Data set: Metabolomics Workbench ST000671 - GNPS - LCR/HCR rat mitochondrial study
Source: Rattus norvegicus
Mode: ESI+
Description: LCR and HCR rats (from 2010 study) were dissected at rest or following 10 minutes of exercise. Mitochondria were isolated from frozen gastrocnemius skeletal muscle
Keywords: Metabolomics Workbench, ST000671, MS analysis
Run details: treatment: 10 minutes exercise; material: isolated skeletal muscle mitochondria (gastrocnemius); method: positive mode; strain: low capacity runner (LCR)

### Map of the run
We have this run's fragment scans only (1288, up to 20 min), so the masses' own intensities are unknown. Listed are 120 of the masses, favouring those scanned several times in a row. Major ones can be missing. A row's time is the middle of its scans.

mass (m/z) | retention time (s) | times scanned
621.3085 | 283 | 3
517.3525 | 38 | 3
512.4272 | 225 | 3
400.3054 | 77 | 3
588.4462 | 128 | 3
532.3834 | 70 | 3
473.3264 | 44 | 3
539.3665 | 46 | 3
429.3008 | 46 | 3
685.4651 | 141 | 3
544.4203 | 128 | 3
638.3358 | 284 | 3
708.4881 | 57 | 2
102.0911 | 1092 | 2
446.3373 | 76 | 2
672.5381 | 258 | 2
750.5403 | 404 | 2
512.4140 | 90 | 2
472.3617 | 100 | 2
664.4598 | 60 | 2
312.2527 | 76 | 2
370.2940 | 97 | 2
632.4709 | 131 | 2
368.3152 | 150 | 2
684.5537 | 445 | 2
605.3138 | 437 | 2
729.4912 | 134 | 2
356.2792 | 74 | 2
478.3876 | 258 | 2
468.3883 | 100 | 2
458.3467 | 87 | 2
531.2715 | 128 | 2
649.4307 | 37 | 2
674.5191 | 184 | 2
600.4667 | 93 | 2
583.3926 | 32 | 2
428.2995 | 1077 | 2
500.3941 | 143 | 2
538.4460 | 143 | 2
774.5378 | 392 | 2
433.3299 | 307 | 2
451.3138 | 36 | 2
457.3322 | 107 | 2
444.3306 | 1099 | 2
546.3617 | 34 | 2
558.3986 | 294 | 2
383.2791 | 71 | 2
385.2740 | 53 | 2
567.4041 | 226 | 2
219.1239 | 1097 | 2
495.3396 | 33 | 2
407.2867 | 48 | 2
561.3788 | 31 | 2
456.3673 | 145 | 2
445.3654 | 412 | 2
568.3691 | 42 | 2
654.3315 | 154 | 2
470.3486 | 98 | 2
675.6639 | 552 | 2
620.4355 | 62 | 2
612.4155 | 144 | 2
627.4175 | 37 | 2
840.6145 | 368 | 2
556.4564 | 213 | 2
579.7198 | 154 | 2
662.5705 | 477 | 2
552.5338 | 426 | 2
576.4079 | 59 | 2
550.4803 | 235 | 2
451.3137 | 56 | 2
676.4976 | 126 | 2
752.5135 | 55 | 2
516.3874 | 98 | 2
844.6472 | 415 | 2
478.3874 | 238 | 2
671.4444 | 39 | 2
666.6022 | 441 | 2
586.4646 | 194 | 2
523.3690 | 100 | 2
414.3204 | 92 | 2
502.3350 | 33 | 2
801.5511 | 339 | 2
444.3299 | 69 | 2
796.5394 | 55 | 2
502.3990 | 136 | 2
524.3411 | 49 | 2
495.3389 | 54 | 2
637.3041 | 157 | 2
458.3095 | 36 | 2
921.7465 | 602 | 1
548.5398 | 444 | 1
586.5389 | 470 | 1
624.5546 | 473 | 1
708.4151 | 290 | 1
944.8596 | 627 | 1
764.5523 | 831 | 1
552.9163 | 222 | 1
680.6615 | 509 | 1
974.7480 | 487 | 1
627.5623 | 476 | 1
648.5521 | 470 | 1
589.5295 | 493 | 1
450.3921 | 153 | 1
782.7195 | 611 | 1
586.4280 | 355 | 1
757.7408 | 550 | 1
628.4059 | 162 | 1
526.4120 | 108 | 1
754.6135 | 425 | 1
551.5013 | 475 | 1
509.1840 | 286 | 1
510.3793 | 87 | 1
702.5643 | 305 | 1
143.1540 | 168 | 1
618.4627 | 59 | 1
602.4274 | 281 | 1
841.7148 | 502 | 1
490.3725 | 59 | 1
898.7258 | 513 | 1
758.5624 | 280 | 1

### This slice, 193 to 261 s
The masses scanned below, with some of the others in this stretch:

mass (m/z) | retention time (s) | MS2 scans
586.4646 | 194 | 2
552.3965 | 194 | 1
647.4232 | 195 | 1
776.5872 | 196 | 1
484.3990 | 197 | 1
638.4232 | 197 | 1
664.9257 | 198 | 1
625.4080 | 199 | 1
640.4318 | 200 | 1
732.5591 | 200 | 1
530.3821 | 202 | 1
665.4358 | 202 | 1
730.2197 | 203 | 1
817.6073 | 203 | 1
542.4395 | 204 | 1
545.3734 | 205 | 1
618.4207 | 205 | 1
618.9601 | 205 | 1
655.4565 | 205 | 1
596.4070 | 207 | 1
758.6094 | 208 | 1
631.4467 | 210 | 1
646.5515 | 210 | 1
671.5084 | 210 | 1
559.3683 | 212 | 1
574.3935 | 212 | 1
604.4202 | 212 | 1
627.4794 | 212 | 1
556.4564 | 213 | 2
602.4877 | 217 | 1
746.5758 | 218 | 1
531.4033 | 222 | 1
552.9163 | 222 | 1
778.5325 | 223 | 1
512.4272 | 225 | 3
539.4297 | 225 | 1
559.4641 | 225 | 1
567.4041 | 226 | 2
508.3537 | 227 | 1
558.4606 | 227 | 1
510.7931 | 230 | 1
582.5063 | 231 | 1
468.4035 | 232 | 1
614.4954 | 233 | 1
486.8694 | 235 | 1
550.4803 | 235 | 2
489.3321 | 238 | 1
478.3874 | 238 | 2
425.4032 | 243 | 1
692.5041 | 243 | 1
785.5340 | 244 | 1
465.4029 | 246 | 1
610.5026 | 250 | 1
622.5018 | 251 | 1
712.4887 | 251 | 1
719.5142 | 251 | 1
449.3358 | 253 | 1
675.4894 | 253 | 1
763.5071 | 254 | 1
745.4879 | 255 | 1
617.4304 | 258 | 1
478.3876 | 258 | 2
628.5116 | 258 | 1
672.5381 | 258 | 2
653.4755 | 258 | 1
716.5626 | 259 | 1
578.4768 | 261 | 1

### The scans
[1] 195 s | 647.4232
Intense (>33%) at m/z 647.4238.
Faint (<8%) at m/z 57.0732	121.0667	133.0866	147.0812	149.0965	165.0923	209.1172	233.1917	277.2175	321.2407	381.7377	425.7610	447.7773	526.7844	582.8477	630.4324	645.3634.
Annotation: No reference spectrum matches. Formula: undetermined. Fragments with one fitting formula: 149.0965 C10H13O+, 133.0866 C6H13O3+. Possible markers: 133.0866 (polyethylene glycol unit).

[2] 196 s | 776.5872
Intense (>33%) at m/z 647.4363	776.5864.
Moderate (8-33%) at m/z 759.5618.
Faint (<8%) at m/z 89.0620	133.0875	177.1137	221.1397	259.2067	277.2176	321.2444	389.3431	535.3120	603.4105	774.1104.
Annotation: Best ion formula, uncertain: C42H82NO11+.
Annotated peaks:
  776.5864 C42H82NO11+ precursor
  759.5618 C42H79O11+ (loss of NH3)
  647.4363 C34H63O11+ (loss of C8H19N)
  603.4105 C32H59O10+ (loss of C10H23NO)
  535.3120 C26H47O11+
  389.3431 C26H45O2+
  321.2444 C20H33O3+
  277.2176 C18H29O2+
  259.2067 C18H27O+
Chance of each structure for C42H78O11 [M+NH4]+:
  CC(C)(C)CC(C)(C)c1ccc(OCCOCCOCCOCCOCCOCCOCCOCCOCCOCCO)c(C(C)(C)CC(C)(C)C)c1 (in silico) 17%
  other 83%

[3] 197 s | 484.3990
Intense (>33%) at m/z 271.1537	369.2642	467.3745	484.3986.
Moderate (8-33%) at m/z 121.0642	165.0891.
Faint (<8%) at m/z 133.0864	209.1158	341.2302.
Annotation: C28H54NO5+; most likely C28H50O5 as [M+NH4]+. No structure assigned. Likely class: Benzene and substituted derivatives.
Annotated peaks:
  484.3986 C28H54NO5+ precursor
  467.3745 C28H51O5+ (loss of NH3)
  369.2642 C21H37O5+ (loss of C7H17N)
  341.2302 C19H33O5+ (loss of C9H21N)
  271.1537 C14H23O5+
  121.0642 C8H9O+

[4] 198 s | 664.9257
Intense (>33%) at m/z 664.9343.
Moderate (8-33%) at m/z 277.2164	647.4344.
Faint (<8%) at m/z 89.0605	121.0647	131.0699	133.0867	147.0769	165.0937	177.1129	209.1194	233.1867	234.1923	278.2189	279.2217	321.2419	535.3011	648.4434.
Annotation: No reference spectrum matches. Formula: undetermined. Fragments with one fitting formula: 133.0867 C6H13O3+, 89.0605 C4H9O2+.

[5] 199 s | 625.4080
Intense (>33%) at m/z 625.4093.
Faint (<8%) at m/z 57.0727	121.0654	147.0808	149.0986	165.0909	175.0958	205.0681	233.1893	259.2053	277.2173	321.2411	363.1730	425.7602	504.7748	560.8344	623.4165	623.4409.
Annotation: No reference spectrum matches. Formula: undetermined. Fragments with one fitting formula: 121.0654 C8H9O+.

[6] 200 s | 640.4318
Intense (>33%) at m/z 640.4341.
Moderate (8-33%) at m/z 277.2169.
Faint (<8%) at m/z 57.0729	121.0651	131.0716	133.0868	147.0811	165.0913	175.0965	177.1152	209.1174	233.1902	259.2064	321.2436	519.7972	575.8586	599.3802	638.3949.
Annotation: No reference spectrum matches. Formula: undetermined. Fragments with one fitting formula: 133.0868 C6H13O3+, 121.0651 C8H9O+. Possible markers: 133.0868 (polyethylene glycol unit).

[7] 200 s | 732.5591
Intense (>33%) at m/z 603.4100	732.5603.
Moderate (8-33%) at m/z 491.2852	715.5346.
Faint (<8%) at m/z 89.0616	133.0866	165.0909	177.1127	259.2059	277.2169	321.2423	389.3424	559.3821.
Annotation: [M+NH4]+ of C40H74O10; best candidate, uncertain: CC(C)(C)CC(C)(C)c1ccc(OCCOCCOCCOCCOCCOCCOCCOCCOCCO)c(C(C)(C)CC(C)(C)C)c1.
Annotated peaks:
  732.5603 C40H78NO10+ precursor
  715.5346 C40H75O10+ (loss of NH3)
  603.4100 C32H59O10+ (loss of C8H19N)
  559.3821 C30H55O9+ (loss of C10H23NO)
  491.2852 C24H43O10+
  389.3424 C26H45O2+
  321.2423 C20H33O3+
  277.2169 C18H29O2+
  259.2059 C18H27O+
  165.0909 C10H13O2+
Chance of each structure for C40H74O10 [M+NH4]+:
  CC(C)(C)CC(C)(C)c1ccc(OCCOCCOCCOCCOCCOCCOCCOCCOCCO)c(C(C)(C)CC(C)(C)C)c1 68%
  other 32%

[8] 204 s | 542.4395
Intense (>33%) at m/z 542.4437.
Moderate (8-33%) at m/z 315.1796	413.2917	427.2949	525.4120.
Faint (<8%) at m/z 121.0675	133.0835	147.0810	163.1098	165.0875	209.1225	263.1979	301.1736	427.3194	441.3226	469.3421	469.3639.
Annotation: Best ion formula, uncertain: C31H60NO6+.
Annotated peaks:
  542.4437 C31H60NO6+ precursor
  525.4120 C31H57O6+ (loss of NH3)
  441.3226 C25H45O6+ (loss of C6H15N)
  413.2917 C23H41O6+ (loss of C8H19N)
  315.1796 C16H27O6+
  147.0810 C10H11O+

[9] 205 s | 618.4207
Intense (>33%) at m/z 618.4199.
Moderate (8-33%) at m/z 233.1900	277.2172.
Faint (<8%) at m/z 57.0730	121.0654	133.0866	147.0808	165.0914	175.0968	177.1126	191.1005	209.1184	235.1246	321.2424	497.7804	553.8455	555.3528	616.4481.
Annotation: C32H60NO10+; most likely C32H56O10 as [M+NH4]+. No structure assigned.
Annotated peaks:
  618.4199 C32H60NO10+ precursor
  555.3528 C30H51O9+
  321.2424 C20H33O3+
  277.2172 C18H29O2+
  233.1900 C16H25O+
  209.1184 C12H17O3+
  177.1126 C8H17O4+
  175.0968 C8H15O4+
  165.0914 C10H13O2+
  147.0808 C10H11O+
  133.0866 C6H13O3+
  121.0654 C8H9O+
Chance of each structure for C32H56O10 [M+NH4]+:
  CCCCCCCCc1ccc(OCCOCCOCCOCCOCCOCCOCCOCCC(=O)OC)cc1 30%
  COC(=O)CCOCCOCCOCCOCCOCCOCCOCCOc1ccc(C(C)(C)CC(C)(C)C)cc1 (in silico) 6%
  CCCCCCCCc1ccc(OCCOCCOCCOCCOCCOCCOCCOCCOC(C)=O)cc1 6%
  other 58%

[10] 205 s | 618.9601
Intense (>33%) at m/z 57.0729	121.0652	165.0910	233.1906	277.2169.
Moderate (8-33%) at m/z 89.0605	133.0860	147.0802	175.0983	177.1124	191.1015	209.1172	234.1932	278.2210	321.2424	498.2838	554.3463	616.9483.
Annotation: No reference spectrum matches. Formula: undetermined. Fragments with one fitting formula: 121.0652 C8H9O+, 89.0605 C4H9O2+.

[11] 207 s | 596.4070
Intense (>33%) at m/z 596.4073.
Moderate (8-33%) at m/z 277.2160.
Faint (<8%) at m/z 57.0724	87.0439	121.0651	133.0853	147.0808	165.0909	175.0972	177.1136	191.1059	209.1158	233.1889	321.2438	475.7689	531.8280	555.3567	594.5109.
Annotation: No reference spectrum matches. Formula: undetermined. Fragments with one fitting formula: 121.0651 C8H9O+, 87.0439 C4H7O2+.

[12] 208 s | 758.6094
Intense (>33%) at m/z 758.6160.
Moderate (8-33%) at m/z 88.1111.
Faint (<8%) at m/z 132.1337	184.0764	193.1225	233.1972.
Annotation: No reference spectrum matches. Ranked ion formulas (unconfirmed): C43H84NO9+ 0.23. Fragments with one fitting formula: 88.1111 C5H14N+.

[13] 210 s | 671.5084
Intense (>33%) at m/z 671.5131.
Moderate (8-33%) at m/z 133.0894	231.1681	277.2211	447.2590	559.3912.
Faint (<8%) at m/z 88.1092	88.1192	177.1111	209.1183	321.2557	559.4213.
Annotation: Best ion formula, uncertain: C38H71O9+. Another ion of the same compound would help confirm this.

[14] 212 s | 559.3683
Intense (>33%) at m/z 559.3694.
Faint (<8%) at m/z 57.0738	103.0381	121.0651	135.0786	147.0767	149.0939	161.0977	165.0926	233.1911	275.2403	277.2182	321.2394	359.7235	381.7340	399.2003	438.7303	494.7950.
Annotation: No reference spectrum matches. Formula: undetermined. Fragments with one fitting formula: 121.0651 C8H9O+, 103.0381 C4H7O3+.

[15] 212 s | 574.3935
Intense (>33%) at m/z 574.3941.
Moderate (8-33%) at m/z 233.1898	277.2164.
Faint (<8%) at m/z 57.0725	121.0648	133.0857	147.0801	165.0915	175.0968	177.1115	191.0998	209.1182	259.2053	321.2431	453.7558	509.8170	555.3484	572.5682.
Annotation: Best ion formula, uncertain: C30H56NO9+.
Annotated peaks:
  574.3941 C30H56NO9+ precursor
  321.2431 C20H33O3+
  277.2164 C18H29O2+
  259.2053 C18H27O+
  233.1898 C16H25O+
  209.1182 C12H17O3+
  177.1115 C8H17O4+
  175.0968 C8H15O4+
  165.0915 C10H13O2+
  147.0801 C10H11O+
  133.0857 C6H13O3+
  121.0648 C8H9O+
Chance of each structure for C30H52O9 [M+NH4]+:
  CCCCCCCCc1ccc(OCCOCCOCCOCCOCCOCCOCCC(=O)OC)cc1 11%
  CCCCCCCCc1ccc(OCCOCCOCCOCCOCCOCCOCCOCC=O)cc1 7%
  CCCCCCCCCc1ccc(OCCOCCOCCOCCOCCOCCOCCC(=O)O)cc1 5%
  COC(=O)CCOCCOCCOCCOCCOCCOCCOc1ccc(C(C)(C)CC(C)(C)C)cc1 (in silico) 5%
  other 72%

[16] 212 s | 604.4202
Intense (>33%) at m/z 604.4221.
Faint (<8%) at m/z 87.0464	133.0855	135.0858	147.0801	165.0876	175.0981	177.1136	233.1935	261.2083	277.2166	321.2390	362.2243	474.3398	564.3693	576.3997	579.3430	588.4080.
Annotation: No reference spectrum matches. Formula: undetermined.

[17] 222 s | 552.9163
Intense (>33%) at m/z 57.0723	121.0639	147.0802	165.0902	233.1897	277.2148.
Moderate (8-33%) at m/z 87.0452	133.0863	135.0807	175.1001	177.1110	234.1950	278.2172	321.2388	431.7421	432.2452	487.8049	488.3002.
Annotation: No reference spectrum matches. Formula: undetermined. Fragments with one fitting formula: 133.0863 C6H13O3+. Possible markers: 133.0863 (polyethylene glycol unit).

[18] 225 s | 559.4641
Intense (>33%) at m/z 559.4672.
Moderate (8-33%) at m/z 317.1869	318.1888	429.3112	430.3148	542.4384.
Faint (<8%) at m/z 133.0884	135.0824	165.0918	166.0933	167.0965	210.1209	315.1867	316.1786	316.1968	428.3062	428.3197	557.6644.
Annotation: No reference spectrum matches. Ranked ion formulas (unconfirmed): C31H63N2O6+ 0.11. Losses from the precursor: NH3 to 542.4384.

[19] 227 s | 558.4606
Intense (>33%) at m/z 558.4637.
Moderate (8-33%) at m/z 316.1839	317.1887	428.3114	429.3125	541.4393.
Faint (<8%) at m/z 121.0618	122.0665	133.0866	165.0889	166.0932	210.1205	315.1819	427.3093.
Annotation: Best ion formula, uncertain: C32H62NO6+. What was isolated is the M+2 isotope of that ion.

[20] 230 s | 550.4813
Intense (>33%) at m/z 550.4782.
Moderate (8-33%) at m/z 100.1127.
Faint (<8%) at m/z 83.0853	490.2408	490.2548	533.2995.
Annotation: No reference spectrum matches. Ranked ion formulas (unconfirmed): C34H64NO4+ 0.34. Fragments with one fitting formula: 100.1127 C6H14N+, 83.0853 C6H11+.

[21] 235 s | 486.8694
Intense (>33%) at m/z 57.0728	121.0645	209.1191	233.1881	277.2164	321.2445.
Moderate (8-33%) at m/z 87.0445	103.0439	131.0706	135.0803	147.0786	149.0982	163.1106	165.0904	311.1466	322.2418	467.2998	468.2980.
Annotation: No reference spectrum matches. Formula: undetermined. Fragments with one fitting formula: 131.0706 C6H11O3+, 87.0445 C4H7O2+.

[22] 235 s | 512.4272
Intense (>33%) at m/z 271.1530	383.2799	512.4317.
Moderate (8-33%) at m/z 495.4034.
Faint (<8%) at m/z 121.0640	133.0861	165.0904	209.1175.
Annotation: C30H58NO5+; most likely C30H54O5 as [M+NH4]+. No structure assigned.
Annotated peaks:
  512.4317 C30H58NO5+ precursor
  495.4034 C30H55O5+ (loss of NH3)
  383.2799 C22H39O5+ (loss of C8H19N)
  271.1530 C14H23O5+
  209.1175 C12H17O3+
  165.0904 C10H13O2+
  121.0640 C8H9O+
Chance of each structure for C30H54O5 [M+NH4]+:
  CCCCCCCCOCCOCCOCCOCCOc1ccc(C(C)(C)CC(C)(C)C)cc1 (in silico) 13%
  other 87%

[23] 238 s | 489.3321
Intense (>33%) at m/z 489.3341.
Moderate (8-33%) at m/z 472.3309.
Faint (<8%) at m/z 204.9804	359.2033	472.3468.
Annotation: Best ion formula, uncertain: C28H50KO4+. Another ion of the same compound would help confirm this.
Annotated peaks:
  489.3341 C28H50KO4+ precursor
  472.3309 C28H49KO3+•

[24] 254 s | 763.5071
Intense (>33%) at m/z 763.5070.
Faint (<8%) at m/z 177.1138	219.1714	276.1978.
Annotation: Best ion formula, uncertain: C42H71N2O10+.

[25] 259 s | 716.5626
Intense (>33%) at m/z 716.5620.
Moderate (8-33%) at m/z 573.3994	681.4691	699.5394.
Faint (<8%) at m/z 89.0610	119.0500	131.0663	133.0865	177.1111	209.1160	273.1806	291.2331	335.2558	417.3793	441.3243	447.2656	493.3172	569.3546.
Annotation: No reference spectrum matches. Formula: undetermined. Losses from the precursor: NH3 to 699.5394. Fragments with one fitting formula: 133.0865 C6H13O3+. Possible markers: 133.0865 (polyethylene glycol unit).

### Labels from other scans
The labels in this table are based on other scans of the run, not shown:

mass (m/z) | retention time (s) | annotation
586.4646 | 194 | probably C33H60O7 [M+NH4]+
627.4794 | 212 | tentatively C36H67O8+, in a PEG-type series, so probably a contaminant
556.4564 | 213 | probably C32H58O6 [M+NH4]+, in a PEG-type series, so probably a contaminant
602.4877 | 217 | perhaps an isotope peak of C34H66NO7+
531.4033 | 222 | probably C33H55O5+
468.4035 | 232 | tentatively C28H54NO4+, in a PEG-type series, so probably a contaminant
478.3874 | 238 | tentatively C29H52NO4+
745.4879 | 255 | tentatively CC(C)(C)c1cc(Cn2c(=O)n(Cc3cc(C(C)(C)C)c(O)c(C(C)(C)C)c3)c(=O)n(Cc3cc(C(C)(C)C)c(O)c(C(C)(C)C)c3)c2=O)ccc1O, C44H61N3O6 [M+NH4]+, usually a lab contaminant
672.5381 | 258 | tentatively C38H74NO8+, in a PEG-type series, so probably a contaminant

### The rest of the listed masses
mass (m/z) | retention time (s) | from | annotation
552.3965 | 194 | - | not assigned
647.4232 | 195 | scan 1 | not assigned
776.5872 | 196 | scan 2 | tentatively C42H82NO11+, in a PEG-type series, so probably a contaminant
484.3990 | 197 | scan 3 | probably C28H50O5 [M+NH4]+
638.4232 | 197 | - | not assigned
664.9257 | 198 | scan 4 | not assigned
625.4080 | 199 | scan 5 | not assigned
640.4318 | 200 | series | likely a PEG-type polymer or detergent, one of a series 44.026 Da apart in neutral mass
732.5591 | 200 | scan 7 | tentatively CC(C)(C)CC(C)(C)c1ccc(OCCOCCOCCOCCOCCOCCOCCOCCOCCO)c(C(C)(C)CC(C)(C)C)c1, C40H74O10 [M+NH4]+, usually a lab contaminant
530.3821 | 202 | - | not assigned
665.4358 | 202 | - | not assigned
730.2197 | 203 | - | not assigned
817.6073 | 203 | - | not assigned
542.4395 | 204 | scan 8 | tentatively C31H60NO6+
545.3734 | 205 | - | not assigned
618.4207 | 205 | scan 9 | probably C32H56O10 [M+NH4]+, in a PEG-type series, so probably a contaminant
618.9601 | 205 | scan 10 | not assigned
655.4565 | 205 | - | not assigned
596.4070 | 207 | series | likely a PEG-type polymer or detergent, one of a series 44.026 Da apart in neutral mass
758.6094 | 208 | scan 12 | not assigned
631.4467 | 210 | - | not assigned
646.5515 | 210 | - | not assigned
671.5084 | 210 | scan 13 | tentatively C38H71O9+, in a PEG-type series, so probably a contaminant
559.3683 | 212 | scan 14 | not assigned
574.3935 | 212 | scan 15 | tentatively C30H56NO9+, in a PEG-type series, so probably a contaminant
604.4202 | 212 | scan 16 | not assigned
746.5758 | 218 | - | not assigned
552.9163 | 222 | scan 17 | not assigned
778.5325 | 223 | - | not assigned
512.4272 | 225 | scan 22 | probably C30H54O5 [M+NH4]+, in a PEG-type series, so probably a contaminant
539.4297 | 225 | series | likely a PEG-type polymer or detergent, one of a series 44.026 Da apart in neutral mass
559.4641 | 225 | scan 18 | not assigned
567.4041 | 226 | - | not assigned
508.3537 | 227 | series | likely a PEG-type polymer or detergent, one of a series 44.026 Da apart in neutral mass
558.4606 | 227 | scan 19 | perhaps an isotope peak of C32H62NO6+
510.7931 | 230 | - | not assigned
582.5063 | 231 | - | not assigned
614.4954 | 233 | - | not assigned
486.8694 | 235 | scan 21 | not assigned
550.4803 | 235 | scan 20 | not assigned
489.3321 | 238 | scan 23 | tentatively C28H50KO4+
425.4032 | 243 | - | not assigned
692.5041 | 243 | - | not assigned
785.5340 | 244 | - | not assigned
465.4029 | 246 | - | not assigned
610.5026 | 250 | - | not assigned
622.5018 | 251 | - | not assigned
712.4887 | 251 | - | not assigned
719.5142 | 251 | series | likely a PEG-type polymer or detergent, one of a series 44.026 Da apart in neutral mass
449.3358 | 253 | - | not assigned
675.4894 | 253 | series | likely a PEG-type polymer or detergent, one of a series 44.026 Da apart in neutral mass
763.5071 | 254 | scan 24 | tentatively C42H71N2O10+
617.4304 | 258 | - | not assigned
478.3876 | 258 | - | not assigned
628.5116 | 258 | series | likely a PEG-type polymer or detergent, one of a series 44.026 Da apart in neutral mass
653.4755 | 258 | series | likely a PEG-type polymer or detergent, one of a series 44.026 Da apart in neutral mass
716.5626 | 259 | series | likely a PEG-type polymer or detergent, one of a series 44.026 Da apart in neutral mass
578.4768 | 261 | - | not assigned